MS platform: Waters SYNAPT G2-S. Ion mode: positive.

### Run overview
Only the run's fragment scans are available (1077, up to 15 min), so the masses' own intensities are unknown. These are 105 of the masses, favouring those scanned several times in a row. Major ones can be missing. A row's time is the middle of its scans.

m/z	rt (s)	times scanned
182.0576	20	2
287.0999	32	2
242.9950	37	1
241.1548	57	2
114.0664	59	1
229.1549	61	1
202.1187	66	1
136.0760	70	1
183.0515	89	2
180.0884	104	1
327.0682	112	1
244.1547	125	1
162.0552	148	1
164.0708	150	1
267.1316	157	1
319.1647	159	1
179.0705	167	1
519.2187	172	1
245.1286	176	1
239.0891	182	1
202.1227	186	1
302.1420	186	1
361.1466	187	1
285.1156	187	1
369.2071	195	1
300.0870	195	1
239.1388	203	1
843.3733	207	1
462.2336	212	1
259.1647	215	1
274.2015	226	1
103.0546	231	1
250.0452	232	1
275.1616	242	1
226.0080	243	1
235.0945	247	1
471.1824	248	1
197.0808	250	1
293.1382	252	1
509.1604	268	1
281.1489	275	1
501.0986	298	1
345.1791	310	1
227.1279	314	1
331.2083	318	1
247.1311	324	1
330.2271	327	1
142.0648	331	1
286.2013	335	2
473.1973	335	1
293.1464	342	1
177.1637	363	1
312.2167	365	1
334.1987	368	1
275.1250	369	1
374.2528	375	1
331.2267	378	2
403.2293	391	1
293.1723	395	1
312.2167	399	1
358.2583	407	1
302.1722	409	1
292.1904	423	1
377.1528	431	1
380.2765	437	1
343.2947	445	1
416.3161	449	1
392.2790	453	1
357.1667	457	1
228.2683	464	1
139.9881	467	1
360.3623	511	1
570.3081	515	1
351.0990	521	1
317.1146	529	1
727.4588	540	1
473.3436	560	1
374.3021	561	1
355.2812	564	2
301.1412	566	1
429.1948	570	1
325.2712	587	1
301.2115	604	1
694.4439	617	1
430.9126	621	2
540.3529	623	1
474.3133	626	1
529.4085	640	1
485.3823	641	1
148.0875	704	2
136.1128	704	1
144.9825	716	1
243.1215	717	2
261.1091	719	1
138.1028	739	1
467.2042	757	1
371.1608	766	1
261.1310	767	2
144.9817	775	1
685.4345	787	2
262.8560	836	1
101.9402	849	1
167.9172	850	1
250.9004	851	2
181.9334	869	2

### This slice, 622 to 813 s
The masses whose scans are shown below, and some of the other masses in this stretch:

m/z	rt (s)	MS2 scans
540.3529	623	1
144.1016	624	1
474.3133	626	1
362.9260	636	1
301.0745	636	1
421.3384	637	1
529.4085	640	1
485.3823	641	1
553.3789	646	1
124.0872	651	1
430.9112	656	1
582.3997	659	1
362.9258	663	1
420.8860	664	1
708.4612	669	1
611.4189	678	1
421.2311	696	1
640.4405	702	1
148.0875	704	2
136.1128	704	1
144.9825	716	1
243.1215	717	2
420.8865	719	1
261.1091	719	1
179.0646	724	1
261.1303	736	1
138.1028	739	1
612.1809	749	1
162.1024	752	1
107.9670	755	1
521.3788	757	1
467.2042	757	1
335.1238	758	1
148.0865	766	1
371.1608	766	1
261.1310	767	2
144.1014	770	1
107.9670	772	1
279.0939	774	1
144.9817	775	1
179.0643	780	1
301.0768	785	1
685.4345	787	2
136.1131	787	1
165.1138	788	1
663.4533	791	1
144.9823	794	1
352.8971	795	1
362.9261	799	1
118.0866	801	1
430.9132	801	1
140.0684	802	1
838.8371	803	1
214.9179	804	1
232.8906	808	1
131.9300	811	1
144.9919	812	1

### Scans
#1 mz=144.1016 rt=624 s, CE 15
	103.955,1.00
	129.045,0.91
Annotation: Ion formula probably C7H14NO2+. Some main peaks are unassigned, so the spectrum may be mixed. The spectrum may be mixed.

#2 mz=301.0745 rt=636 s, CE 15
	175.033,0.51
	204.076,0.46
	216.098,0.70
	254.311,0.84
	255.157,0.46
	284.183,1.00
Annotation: Composition C18H15NaOP+; not identified further. Another ion of the same compound would help confirm this. Some main peaks are unassigned, so the spectrum may be mixed. The spectrum may be mixed.

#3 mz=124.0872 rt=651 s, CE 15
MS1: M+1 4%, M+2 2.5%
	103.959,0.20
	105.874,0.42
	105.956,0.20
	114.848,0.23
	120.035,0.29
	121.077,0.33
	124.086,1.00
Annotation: Composition C6H10N3+; not identified further. This scan alone may not settle the call.

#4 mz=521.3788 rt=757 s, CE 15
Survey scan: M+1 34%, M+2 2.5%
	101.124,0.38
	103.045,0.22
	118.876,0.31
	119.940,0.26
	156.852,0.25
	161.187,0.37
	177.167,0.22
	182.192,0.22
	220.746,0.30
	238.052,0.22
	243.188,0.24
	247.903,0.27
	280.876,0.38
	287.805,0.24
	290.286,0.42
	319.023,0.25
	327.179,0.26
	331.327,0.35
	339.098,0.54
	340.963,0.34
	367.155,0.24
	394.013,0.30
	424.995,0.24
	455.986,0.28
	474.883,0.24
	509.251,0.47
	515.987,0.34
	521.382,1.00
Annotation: Ion formula probably C29H54NaO6+. This scan alone may not settle the call. Some main peaks are unassigned, so the spectrum may be mixed.

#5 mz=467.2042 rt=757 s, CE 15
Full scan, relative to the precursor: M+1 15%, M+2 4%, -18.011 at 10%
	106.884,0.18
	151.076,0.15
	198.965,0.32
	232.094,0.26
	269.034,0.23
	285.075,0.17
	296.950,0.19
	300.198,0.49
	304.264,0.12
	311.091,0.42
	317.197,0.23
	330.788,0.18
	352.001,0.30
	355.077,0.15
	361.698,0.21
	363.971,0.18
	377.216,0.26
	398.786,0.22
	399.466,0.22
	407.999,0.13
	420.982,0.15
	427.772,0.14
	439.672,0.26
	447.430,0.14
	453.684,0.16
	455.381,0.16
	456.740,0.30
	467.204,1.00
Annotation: Ranked ion formulas (unconfirmed): C23H32KN4O4+, score 0.45.

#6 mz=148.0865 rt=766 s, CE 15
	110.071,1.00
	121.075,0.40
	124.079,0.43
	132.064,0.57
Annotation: Ion C8H10N3+, likely [M+H]+ of C8H9N3; structure open. The spectrum may be mixed.
Ranked candidates:
  1,3,5-triazacycloundeca-1,4,6,8,10-pentaene, C1=CC=CN=CNC=NC=C1 as [M+H]+: 0.30
  1-prop-2-ynylpyridin-1-ium-3,4-diamine, C#CC[n+]1ccc(N)c(N)c1 as [M]+: 0.04
  5-methyl-N-prop-2-ynylpyrimidin-2-amine, C#CCNc1ncc(C)cn1 as [M+H]+: 0.03
  something else: 0.63
Peak assignments:
  m/z 110.071 C5H8N3+ (C3H2 lost)
  m/z 121.075 C7H9N2+ (HCN lost)

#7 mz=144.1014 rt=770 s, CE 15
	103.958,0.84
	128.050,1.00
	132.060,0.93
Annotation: Ion formula probably C7H14NO2+. Some main peaks are unassigned, so the spectrum may be mixed. The spectrum may be mixed.

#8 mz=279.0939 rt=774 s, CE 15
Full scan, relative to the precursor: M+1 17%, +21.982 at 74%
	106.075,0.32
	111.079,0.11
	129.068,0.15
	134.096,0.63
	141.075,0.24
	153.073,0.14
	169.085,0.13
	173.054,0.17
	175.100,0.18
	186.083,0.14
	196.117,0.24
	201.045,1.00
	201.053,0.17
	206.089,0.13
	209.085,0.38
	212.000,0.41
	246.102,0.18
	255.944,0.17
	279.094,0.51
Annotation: Composition C18H16OP+; not identified further. This scan alone may not settle the call. Some main peaks are unassigned, so the spectrum may be mixed.

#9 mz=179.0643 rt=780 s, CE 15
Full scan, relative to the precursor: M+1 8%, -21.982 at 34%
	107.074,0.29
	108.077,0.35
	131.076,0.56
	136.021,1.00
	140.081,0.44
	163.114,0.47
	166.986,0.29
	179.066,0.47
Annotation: Composition C9H11N2S+; not identified further. This scan alone may not settle the call. Some main peaks are unassigned, so the spectrum may be mixed.

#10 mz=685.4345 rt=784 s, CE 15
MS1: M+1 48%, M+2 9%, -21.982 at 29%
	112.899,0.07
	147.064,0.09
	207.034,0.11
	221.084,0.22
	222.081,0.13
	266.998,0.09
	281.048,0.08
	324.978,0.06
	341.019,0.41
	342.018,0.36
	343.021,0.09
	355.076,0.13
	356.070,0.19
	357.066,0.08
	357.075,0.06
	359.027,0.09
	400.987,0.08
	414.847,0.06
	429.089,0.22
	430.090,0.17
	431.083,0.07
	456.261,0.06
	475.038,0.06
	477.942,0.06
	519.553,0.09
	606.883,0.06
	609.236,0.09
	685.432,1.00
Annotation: Composition C42H63NaO4P+; not identified further. Another ion of the same compound would help confirm this.

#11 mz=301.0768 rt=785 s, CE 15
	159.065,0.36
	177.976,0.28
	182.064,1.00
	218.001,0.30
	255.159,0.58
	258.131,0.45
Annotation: Ion formula probably C18H15NaOP+. Another ion of the same compound would help confirm this. Some main peaks are unassigned, so the spectrum may be mixed. The spectrum may be mixed.

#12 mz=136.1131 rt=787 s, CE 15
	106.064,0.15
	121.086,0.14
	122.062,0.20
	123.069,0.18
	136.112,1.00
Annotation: Composition C9H14N+; not identified further. This scan alone may not settle the call. The spectrum may be mixed.

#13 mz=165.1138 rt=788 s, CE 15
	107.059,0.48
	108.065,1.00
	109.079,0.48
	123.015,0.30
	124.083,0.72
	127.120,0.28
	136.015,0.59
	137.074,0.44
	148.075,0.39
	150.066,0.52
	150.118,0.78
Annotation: Ion formula probably C8H13N4+. This scan alone may not settle the call. Some main peaks are unassigned, so the spectrum may be mixed. The spectrum may be mixed.

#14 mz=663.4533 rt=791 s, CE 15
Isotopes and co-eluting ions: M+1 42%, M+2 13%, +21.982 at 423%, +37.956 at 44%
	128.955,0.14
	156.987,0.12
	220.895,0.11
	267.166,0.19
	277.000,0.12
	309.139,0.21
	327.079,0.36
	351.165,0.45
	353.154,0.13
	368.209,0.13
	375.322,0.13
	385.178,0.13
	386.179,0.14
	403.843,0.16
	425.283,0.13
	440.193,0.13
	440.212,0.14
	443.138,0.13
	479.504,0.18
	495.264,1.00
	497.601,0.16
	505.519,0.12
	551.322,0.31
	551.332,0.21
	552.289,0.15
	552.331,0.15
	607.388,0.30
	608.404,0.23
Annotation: [M+H]+ of C42H63O4P; best candidate, uncertain: Tris(2,4-di-tert-butylphenyl)phosphate, CC(C)(C)c1ccc(OP(=O)(Oc2ccc(C(C)(C)C)cc2C(C)(C)C)Oc2ccc(C(C)(C)C)cc2C(C)(C)C)c(C(C)(C)C)c1.

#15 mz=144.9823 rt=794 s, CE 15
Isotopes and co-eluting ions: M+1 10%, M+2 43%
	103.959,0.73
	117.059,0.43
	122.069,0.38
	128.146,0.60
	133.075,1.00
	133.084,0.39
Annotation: Likely inorganic or metal-containing ion. This scan alone may not settle the call.

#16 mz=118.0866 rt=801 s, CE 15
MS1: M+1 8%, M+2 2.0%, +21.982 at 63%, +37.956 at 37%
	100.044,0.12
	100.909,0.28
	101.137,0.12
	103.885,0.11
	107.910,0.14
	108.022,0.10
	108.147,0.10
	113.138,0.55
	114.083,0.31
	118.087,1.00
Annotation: Ion formula probably C5H12NO2+. This scan alone may not settle the call. Some main peaks are unassigned, so the spectrum may be mixed.

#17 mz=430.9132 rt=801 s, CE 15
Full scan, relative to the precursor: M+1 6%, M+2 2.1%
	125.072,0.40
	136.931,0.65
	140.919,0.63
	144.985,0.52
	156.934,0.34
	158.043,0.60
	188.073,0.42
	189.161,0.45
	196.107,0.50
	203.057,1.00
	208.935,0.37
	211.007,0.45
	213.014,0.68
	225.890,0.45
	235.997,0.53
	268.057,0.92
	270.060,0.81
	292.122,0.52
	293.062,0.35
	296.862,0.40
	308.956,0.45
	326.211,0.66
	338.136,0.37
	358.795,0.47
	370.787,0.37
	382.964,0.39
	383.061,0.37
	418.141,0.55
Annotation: Likely salt cluster ion. This scan alone may not settle the call.

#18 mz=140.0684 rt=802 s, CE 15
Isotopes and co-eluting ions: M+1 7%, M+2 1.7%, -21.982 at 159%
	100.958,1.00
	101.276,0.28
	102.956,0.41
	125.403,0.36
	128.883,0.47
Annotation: Likely inorganic or metal-containing ion. This scan alone may not settle the call.

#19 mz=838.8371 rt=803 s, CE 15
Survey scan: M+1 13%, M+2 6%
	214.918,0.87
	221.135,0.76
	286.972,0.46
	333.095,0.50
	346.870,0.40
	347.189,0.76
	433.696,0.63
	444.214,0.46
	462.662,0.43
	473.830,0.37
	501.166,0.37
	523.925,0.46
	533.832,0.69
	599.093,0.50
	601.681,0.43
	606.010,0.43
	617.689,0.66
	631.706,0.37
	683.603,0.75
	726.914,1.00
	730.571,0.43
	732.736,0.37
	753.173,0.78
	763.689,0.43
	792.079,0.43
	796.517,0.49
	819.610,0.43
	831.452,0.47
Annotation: Likely salt cluster ion. This scan alone may not settle the call.

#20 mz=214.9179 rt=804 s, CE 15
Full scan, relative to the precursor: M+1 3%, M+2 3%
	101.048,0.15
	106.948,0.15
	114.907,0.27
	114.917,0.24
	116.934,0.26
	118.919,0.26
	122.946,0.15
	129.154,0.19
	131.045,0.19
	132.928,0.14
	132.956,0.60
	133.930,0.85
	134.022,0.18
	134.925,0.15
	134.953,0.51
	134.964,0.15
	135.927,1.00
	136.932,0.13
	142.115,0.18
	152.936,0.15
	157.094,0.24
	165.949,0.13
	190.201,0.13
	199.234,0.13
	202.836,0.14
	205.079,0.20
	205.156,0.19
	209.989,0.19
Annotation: Likely inorganic or metal-containing ion. This scan alone may not settle the call.

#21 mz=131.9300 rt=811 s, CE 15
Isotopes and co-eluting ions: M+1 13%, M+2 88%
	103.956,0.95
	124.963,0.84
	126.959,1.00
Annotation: Likely inorganic or metal-containing ion. This scan alone may not settle the call.

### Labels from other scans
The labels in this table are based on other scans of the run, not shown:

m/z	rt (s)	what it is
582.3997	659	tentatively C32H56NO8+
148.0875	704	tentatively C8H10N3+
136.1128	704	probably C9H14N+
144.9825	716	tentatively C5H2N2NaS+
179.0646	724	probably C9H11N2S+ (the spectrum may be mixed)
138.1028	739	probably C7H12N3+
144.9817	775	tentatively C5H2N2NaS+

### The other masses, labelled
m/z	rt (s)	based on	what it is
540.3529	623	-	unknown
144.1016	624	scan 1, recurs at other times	tentatively C7H14NO2+ (the spectrum may be mixed) (perhaps background, or a peak's tail)
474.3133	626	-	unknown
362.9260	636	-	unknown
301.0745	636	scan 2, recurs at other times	probably C18H15NaOP+ (the spectrum may be mixed) (perhaps background, or a peak's tail)
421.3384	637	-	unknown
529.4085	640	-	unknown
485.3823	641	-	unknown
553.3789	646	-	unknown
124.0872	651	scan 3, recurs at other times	probably C6H10N3+ (perhaps background, or a peak's tail)
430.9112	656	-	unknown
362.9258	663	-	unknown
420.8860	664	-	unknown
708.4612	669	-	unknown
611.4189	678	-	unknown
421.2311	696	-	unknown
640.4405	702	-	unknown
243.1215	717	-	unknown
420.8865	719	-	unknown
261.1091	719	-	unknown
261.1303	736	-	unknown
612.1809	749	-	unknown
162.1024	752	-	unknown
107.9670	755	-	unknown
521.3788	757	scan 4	tentatively C29H54NaO6+ (the spectrum may be mixed)
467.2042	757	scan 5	unknown
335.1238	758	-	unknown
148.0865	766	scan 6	probably C8H9N3 [M+H]+ (the spectrum may be mixed)
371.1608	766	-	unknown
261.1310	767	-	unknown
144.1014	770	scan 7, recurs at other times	tentatively C7H14NO2+ (the spectrum may be mixed) (perhaps background, or a peak's tail)
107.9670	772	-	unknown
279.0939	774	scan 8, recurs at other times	probably C18H16OP+ (the spectrum may be mixed) (perhaps background, or a peak's tail)
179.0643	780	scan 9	probably C9H11N2S+ (the spectrum may be mixed)
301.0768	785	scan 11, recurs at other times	tentatively C18H15NaOP+ (the spectrum may be mixed) (perhaps background, or a peak's tail)
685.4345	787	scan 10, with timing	probably [M+Na]+ of the molecule that gives 663.4533 (tentatively Tris(2,4-di-tert-butylphenyl)phosphate), usually a lab contaminant
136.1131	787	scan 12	probably C9H14N+ (the spectrum may be mixed)
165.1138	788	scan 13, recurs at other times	tentatively C8H13N4+ (the spectrum may be mixed) (perhaps background, or a peak's tail)
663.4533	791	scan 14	tentatively Tris(2,4-di-tert-butylphenyl)phosphate, C42H63O4P [M+H]+, usually a lab contaminant
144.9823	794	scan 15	probably an inorganic or metal-containing ion
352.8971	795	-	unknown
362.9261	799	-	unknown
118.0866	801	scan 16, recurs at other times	tentatively C5H12NO2+ (the spectrum may be mixed) (perhaps background, or a peak's tail)
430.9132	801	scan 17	probably a salt cluster ion
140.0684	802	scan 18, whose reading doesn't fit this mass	unknown
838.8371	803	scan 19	probably a salt cluster ion
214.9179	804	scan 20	probably an inorganic or metal-containing ion
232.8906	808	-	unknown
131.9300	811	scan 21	probably an inorganic or metal-containing ion
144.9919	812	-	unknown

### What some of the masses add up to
- At 791 s, 2 masses probably come from one molecule, tentatively Tris(2,4-di-tert-butylphenyl)phosphate (C42H63O4P), usually a lab contaminant: 663.4533 [M+H]+ and 685.4345 [M+Na]+.